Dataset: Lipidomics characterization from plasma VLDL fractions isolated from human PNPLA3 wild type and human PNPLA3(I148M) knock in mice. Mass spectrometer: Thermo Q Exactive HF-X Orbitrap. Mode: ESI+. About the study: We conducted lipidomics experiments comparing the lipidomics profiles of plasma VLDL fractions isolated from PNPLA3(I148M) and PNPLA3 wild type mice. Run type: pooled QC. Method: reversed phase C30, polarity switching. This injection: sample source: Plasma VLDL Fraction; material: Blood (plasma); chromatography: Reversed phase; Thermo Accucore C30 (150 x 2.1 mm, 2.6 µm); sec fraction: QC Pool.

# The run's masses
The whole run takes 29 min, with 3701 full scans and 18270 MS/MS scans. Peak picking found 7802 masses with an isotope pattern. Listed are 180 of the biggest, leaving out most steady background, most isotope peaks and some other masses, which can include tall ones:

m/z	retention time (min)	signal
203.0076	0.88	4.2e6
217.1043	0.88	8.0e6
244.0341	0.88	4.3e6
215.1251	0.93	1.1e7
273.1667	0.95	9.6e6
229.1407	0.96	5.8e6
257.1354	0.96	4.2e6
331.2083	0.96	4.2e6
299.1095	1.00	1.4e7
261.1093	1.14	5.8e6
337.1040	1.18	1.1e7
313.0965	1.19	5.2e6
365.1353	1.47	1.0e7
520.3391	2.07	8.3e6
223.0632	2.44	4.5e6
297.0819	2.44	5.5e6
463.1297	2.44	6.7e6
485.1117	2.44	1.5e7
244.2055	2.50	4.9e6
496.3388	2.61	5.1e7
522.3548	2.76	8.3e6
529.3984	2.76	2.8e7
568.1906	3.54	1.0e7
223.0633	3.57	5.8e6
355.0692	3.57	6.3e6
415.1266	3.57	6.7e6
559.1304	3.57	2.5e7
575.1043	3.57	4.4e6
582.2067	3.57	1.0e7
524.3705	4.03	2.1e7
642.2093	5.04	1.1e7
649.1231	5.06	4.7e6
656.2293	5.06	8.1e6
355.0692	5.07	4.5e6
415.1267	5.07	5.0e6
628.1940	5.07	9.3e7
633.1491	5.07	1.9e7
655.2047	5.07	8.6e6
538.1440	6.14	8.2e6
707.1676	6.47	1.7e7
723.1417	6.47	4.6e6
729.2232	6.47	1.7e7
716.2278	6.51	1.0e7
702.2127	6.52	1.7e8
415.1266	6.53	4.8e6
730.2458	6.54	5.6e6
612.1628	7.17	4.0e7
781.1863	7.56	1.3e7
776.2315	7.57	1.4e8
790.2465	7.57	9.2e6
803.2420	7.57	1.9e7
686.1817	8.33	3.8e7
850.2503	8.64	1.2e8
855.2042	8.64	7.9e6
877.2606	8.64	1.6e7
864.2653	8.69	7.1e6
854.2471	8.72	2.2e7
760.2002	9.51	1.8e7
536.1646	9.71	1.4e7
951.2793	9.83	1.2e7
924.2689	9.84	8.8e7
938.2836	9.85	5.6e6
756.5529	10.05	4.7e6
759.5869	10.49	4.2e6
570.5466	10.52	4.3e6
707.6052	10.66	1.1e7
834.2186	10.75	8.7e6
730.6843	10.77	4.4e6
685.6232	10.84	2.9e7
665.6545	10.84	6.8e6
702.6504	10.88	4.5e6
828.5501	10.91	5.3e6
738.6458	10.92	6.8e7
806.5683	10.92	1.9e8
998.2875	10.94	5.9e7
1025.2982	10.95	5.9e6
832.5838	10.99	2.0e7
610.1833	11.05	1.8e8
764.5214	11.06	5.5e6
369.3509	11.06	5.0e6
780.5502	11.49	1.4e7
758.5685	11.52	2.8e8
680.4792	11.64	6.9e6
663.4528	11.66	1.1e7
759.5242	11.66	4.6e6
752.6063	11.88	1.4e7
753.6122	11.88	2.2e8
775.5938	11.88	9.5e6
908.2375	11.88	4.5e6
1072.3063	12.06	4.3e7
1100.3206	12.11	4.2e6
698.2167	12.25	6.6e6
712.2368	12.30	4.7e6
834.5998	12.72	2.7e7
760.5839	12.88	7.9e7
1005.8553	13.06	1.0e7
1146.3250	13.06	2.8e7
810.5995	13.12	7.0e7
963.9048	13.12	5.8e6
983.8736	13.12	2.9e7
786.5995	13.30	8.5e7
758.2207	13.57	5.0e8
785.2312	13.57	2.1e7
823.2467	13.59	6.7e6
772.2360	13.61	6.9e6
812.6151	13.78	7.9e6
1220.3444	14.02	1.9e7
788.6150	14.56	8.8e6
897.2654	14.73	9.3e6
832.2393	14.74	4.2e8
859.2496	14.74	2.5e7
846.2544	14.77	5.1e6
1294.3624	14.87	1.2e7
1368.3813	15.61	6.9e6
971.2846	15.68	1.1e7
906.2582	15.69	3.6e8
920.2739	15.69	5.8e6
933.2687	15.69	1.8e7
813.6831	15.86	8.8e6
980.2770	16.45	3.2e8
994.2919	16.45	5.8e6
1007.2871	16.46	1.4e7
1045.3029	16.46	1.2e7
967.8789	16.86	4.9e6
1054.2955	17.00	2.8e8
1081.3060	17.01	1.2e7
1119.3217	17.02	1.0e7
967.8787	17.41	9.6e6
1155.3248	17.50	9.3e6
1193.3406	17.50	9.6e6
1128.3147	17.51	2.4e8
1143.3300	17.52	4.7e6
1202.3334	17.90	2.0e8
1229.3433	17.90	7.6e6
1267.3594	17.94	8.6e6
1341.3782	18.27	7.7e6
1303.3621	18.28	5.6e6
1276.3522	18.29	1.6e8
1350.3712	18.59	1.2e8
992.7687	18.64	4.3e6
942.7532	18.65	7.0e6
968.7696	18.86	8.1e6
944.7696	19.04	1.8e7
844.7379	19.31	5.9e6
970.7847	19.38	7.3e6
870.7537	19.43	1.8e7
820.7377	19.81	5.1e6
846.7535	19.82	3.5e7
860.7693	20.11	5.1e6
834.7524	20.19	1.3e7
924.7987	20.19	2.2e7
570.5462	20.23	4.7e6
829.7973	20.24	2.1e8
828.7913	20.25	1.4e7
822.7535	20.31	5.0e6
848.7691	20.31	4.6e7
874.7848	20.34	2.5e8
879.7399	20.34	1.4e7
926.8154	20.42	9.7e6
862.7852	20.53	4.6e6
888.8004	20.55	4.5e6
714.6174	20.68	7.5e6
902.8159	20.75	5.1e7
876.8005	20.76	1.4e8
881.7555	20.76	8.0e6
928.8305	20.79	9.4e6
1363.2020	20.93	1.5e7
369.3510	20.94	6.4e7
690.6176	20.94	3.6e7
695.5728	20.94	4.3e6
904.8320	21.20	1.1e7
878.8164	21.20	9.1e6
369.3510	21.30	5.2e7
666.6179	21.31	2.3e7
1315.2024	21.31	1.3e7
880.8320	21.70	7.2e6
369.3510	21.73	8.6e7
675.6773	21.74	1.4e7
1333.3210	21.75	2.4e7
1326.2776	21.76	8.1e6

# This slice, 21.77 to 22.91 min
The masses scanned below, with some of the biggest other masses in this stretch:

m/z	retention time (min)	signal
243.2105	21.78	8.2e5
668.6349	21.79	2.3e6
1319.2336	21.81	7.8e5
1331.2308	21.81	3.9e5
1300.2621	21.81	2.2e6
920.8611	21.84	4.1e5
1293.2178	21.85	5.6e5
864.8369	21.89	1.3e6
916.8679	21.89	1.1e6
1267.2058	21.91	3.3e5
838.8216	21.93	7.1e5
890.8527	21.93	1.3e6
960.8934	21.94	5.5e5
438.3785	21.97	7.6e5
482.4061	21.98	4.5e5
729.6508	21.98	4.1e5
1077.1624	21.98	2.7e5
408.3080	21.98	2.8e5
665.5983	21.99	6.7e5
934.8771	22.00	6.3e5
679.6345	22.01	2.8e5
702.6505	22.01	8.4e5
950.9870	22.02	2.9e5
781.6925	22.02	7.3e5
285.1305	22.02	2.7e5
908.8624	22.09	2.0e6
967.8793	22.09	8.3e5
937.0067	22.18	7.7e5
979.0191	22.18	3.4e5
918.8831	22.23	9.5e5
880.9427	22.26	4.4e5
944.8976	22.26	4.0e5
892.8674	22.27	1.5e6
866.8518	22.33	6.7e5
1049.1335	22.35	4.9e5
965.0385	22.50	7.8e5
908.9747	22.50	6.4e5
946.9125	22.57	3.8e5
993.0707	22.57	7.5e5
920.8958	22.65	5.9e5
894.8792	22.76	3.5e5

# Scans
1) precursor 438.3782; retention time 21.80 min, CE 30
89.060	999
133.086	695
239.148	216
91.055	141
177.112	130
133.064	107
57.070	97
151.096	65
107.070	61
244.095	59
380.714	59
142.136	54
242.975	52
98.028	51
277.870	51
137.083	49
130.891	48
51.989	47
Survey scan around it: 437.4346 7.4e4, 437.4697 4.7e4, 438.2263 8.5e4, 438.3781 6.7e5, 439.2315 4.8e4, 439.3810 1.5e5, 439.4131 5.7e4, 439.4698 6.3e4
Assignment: C23H52NO6+; most likely C23H48O6 as [M+NH4]+. No structure assigned. (p = 0.90). Likely class: Organooxygen compounds.
Candidates for C23H48O6 [M+NH4]+, with the chance of each: 2-[2-[2-[2-(2-tridecoxyethoxy)ethoxy]ethoxy]ethoxy]ethanol, CCCCCCCCCCCCCOCCOCCOCCOCCOCCO, p=0.19; CCCCCCCCCCCC(C)OCCOCCOCCOCCOCCO (in silico), p=0.13; none of these, p=0.68
Fragment ions: 239.148 C10H23O6+; 151.096 C6H15O4+; 133.064 C9H9O+; 107.070 C4H11O3+; 91.055 C7H7+; 57.070 C4H9+

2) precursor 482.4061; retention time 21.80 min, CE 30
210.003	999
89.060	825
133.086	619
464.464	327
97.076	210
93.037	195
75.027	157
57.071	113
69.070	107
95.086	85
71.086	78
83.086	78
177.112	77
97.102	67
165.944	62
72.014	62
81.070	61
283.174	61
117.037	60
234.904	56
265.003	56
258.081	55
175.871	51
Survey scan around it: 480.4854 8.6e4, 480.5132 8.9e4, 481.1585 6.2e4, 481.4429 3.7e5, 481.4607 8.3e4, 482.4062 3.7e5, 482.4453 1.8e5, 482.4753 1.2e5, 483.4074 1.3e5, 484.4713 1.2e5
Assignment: Small ions: 133.086 C6H13O3+, 97.102 C7H13+, 97.076 C5H9N2+, 95.086 C7H11+, 89.060 C4H9O2+, 83.086 C6H11+, 81.070 C6H9+.

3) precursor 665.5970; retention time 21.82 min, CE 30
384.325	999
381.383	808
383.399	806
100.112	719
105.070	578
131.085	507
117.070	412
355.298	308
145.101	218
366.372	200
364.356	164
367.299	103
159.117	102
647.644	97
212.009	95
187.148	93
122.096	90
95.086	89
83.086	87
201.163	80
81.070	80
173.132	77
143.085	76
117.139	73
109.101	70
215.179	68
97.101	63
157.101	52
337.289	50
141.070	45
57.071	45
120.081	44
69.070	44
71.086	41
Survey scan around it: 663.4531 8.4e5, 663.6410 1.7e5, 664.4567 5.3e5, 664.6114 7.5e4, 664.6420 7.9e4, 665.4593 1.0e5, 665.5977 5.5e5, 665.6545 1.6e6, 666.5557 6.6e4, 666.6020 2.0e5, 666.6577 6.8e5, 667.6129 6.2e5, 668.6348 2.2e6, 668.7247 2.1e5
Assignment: Small ions: 173.132 C13H17+, 159.117 C12H15+, 157.101 C12H13+, 145.101 C11H13+, 143.085 C11H11+, 131.085 C10H11+, 122.096 C8H12N+, 117.139 C6H17N2+, 117.070 C9H9+, 109.101 C8H13+, 105.070 C8H9+, 100.112 C6H14N+, 97.101 C7H13+, 95.086 C7H11+, 83.086 C6H11+, 81.070 C6H9+. The spectrum may be mixed.

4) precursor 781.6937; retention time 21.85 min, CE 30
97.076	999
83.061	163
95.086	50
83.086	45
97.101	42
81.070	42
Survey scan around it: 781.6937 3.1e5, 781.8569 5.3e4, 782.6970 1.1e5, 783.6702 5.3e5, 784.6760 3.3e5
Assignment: Small ions: 97.076 C5H9N2+, 95.086 C7H11+, 83.061 C4H7N2+.

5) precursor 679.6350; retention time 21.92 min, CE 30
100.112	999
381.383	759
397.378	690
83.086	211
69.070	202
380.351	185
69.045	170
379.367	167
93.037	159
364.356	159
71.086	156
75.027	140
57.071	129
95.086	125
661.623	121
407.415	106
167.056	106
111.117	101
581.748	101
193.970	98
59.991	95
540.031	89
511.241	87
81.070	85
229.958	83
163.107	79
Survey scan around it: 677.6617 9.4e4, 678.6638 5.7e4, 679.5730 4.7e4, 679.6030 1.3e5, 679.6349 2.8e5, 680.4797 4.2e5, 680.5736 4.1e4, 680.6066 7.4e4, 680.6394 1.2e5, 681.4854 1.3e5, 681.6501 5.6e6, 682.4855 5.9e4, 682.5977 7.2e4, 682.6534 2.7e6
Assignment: Ion formula C42H83N2O4+; adduct and structure open. (p = 0.95).
Fragment ions: 661.623 C42H81N2O3+; 397.378 C24H49N2O2+; 163.107 C6H15N2O3+; 111.117 C8H15+; 100.112 C6H14N+; 95.086 C7H11+; 83.086 C6H11+; 81.070 C6H9+; 71.086 C5H11+; 69.070 C5H9+; 69.045 C3H5N2+; 57.071 C4H9+

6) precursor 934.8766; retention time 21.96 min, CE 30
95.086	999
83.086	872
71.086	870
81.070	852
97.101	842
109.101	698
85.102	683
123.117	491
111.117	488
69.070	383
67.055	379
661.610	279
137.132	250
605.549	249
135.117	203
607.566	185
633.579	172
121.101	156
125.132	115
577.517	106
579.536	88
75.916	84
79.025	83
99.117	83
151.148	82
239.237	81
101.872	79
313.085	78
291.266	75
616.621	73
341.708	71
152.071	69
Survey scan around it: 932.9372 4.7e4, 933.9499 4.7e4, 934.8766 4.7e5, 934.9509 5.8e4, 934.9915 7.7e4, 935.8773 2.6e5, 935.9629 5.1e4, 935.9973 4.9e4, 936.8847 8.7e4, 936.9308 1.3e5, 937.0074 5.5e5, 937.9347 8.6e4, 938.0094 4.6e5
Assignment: triacylglycerol; TG 56:1; C59H112O6; [M+NH4]+. Only the total of carbons and double bonds is known.
Fragment ions: 607.566 C39H75O4+; 579.536 C37H71O4+; 239.237 C16H31O+; 152.071 C8H10NO2+; 151.148 C11H19+; 137.132 C10H17+; 135.117 C10H15+; 125.132 C9H17+; 123.117 C9H15+; 121.101 C9H13+; 111.117 C8H15+; 109.101 C8H13+; 99.117 C7H15+; 97.101 C7H13+; 95.086 C7H11+; 85.102 C6H13+; 83.086 C6H11+; 81.070 C6H9+; 71.086 C5H11+; 69.070 C5H9+; 67.055 C5H7+

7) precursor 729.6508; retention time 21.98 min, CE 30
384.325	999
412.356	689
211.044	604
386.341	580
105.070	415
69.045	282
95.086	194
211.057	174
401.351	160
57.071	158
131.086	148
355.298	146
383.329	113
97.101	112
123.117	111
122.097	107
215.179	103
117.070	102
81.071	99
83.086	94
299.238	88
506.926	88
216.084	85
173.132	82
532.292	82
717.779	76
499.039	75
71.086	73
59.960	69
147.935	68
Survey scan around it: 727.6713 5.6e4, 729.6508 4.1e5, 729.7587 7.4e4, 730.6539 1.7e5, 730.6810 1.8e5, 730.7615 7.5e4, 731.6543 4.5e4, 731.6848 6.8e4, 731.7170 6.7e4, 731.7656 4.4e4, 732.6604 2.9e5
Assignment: Small ions: 131.086 C10H11+, 123.117 C9H15+, 122.097 C8H12N+, 117.070 C9H9+, 105.070 C8H9+, 97.101 C7H13+, 95.086 C7H11+, 83.086 C6H11+, 71.086 C5H11+, 69.045 C3H5N2+.

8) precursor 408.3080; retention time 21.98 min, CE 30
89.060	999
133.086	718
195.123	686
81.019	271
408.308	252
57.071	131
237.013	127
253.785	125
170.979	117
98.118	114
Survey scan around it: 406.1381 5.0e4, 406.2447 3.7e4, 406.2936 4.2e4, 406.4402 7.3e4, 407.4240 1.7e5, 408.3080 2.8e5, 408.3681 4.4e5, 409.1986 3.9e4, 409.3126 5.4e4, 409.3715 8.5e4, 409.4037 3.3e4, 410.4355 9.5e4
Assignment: Small ions: 133.086 C6H13O3+, 89.060 C4H9O2+. The spectrum may be mixed.

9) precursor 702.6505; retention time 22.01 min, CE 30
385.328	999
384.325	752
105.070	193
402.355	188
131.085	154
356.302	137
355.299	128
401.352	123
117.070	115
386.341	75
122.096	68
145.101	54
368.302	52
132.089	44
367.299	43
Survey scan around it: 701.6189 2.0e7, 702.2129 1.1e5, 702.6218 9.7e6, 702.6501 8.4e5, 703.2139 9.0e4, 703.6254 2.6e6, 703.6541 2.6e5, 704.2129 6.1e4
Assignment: Small ions: 145.101 C11H13+, 131.085 C10H11+, 122.096 C8H12N+, 117.070 C9H9+, 105.070 C8H9+. The spectrum may be mixed.

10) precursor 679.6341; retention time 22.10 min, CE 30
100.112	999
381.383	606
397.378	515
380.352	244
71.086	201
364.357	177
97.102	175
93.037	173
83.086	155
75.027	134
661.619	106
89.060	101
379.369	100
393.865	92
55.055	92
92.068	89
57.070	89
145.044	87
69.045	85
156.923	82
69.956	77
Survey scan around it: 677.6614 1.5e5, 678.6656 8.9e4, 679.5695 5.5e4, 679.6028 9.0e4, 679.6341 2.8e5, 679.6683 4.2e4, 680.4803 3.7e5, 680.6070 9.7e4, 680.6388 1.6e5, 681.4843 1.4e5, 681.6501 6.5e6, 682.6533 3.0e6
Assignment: Ion formula C42H83N2O4+; adduct and structure open. (p = 0.95).
Fragment ions: 380.352 C24H46NO2+; 379.369 C24H47N2O+; 100.112 C6H14N+; 97.102 C7H13+; 83.086 C6H11+; 71.086 C5H11+; 69.045 C3H5N2+; 57.070 C4H9+; 55.055 C4H7+

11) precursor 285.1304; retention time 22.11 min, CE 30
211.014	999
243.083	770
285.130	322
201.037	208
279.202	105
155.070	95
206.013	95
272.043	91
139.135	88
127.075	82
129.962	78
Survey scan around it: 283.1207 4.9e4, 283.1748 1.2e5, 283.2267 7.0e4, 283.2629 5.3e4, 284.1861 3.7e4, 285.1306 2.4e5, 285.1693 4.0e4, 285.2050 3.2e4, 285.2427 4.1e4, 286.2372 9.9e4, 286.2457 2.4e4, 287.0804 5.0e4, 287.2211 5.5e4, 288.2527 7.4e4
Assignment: Mass differences fit C3H6 to 243.083. Small ions: 127.075 C7H11O2+.

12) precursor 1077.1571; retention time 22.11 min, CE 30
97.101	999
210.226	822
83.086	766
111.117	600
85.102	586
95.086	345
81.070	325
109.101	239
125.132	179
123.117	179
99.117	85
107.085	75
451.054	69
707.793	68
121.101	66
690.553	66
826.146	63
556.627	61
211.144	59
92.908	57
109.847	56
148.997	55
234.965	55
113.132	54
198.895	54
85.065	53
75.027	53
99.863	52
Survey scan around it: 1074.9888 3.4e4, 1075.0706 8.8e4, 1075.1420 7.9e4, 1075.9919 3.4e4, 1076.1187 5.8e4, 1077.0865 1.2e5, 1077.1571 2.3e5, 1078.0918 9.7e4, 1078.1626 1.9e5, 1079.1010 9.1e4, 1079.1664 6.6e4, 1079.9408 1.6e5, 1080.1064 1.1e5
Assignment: Small ions: 125.132 C9H17+, 123.117 C9H15+, 121.101 C9H13+, 113.132 C8H17+, 111.117 C8H15+, 109.101 C8H13+, 107.085 C8H11+, 99.117 C7H15+, 97.101 C7H13+, 95.086 C7H11+, 85.102 C6H13+, 85.065 C5H9O+, 83.086 C6H11+, 81.070 C6H9+.

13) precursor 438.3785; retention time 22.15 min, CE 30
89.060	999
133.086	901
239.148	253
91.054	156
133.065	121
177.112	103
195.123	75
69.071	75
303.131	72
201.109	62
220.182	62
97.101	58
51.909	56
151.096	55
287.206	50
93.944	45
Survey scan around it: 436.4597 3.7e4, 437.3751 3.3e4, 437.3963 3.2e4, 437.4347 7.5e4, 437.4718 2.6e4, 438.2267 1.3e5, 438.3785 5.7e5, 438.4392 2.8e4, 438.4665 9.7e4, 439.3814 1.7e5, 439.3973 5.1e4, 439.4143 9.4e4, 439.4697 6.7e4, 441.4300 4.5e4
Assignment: C23H52NO6+; most likely C23H48O6 as [M+NH4]+. No structure assigned. (p = 0.86). Likely class: Organooxygen compounds.
Candidates for C23H48O6 [M+NH4]+, with the chance of each: 2-[2-[2-[2-(2-tridecoxyethoxy)ethoxy]ethoxy]ethoxy]ethanol, CCCCCCCCCCCCCOCCOCCOCCOCCOCCO, p=0.13; CCCCCCCCCCCC(C)OCCOCCOCCOCCOCCO (in silico), p=0.08; CCCCCCCC(CCCCC)OCCOCCOCCOCCOCCO, p=0.03; none of these, p=0.76
Fragment ions: 239.148 C10H23O6+; 195.123 C8H19O5+; 151.096 C6H15O4+; 133.065 C9H9O+; 97.101 C7H13+; 91.054 C7H7+; 69.071 C5H9+

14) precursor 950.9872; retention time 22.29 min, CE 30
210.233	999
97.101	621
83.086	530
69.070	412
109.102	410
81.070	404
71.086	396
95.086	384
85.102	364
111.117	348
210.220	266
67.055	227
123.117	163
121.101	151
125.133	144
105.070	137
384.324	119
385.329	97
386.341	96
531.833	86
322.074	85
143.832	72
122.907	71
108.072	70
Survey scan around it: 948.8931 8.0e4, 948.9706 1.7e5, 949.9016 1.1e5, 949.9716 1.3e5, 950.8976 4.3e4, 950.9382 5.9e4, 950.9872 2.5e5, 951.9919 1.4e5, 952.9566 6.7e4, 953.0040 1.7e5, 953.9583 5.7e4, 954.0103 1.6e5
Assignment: Small ions: 125.133 C9H17+, 123.117 C9H15+, 121.101 C9H13+, 111.117 C8H15+, 109.102 C8H13+, 105.070 C8H9+, 97.101 C7H13+, 95.086 C7H11+, 85.102 C6H13+, 83.086 C6H11+, 81.070 C6H9+, 71.086 C5H11+, 69.070 C5H9+.

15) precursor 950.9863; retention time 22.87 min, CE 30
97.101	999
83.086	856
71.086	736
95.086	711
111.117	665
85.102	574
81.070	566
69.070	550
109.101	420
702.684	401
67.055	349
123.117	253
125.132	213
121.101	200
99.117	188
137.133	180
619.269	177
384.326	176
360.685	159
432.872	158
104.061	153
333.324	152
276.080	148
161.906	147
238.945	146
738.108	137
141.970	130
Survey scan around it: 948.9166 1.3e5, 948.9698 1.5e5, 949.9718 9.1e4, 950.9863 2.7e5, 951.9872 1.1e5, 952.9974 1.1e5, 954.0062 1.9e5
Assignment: Small ions: 137.133 C10H17+, 125.132 C9H17+, 123.117 C9H15+, 121.101 C9H13+, 111.117 C8H15+, 109.101 C8H13+, 99.117 C7H15+, 97.101 C7H13+, 95.086 C7H11+, 85.102 C6H13+, 83.086 C6H11+, 81.070 C6H9+, 71.086 C5H11+, 69.070 C5H9+, 67.055 C5H7+.

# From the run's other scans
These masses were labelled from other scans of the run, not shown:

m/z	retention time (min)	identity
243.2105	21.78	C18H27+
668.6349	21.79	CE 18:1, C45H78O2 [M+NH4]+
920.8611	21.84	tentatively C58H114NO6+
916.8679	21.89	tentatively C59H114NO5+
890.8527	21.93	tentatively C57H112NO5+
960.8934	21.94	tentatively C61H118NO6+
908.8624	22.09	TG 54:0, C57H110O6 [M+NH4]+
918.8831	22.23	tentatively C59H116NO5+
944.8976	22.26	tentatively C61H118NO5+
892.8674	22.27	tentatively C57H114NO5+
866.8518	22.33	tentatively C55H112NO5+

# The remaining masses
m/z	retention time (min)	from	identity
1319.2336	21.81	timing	probably [2M+NH4]+ of the molecule that gives 668.6349 (CE 18:1)
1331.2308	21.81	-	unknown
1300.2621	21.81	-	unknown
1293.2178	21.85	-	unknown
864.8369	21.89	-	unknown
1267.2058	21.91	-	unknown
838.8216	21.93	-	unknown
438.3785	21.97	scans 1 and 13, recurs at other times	probably C23H48O6 [M+NH4]+ (perhaps background, or a peak's tail)
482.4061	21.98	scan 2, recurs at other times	unknown (perhaps background, or a peak's tail)
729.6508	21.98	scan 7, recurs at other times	unknown (perhaps background, or a peak's tail)
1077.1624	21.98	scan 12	unknown
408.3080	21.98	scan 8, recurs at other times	unknown (perhaps background, or a peak's tail)
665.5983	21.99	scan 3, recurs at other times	unknown (perhaps background, or a peak's tail)
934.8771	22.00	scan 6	TG 56:1, C59H112O6 [M+NH4]+
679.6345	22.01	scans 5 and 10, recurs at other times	C42H83N2O4+ (perhaps background, or a peak's tail)
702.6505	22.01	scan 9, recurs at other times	unknown (perhaps background, or a peak's tail)
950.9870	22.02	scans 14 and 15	unknown
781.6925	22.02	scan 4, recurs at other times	unknown (perhaps background, or a peak's tail)
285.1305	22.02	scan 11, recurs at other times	unknown (perhaps background, or a peak's tail)
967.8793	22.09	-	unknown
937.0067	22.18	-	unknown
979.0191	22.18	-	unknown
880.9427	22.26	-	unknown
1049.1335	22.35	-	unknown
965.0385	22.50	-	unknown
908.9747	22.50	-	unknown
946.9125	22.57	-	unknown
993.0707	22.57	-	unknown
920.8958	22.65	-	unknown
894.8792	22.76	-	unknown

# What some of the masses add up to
- At 21.79 min, 2 masses probably come from one molecule, CE 18:1 (C45H78O2): 668.6349 [M+NH4]+ and 1319.2336 [2M+NH4]+.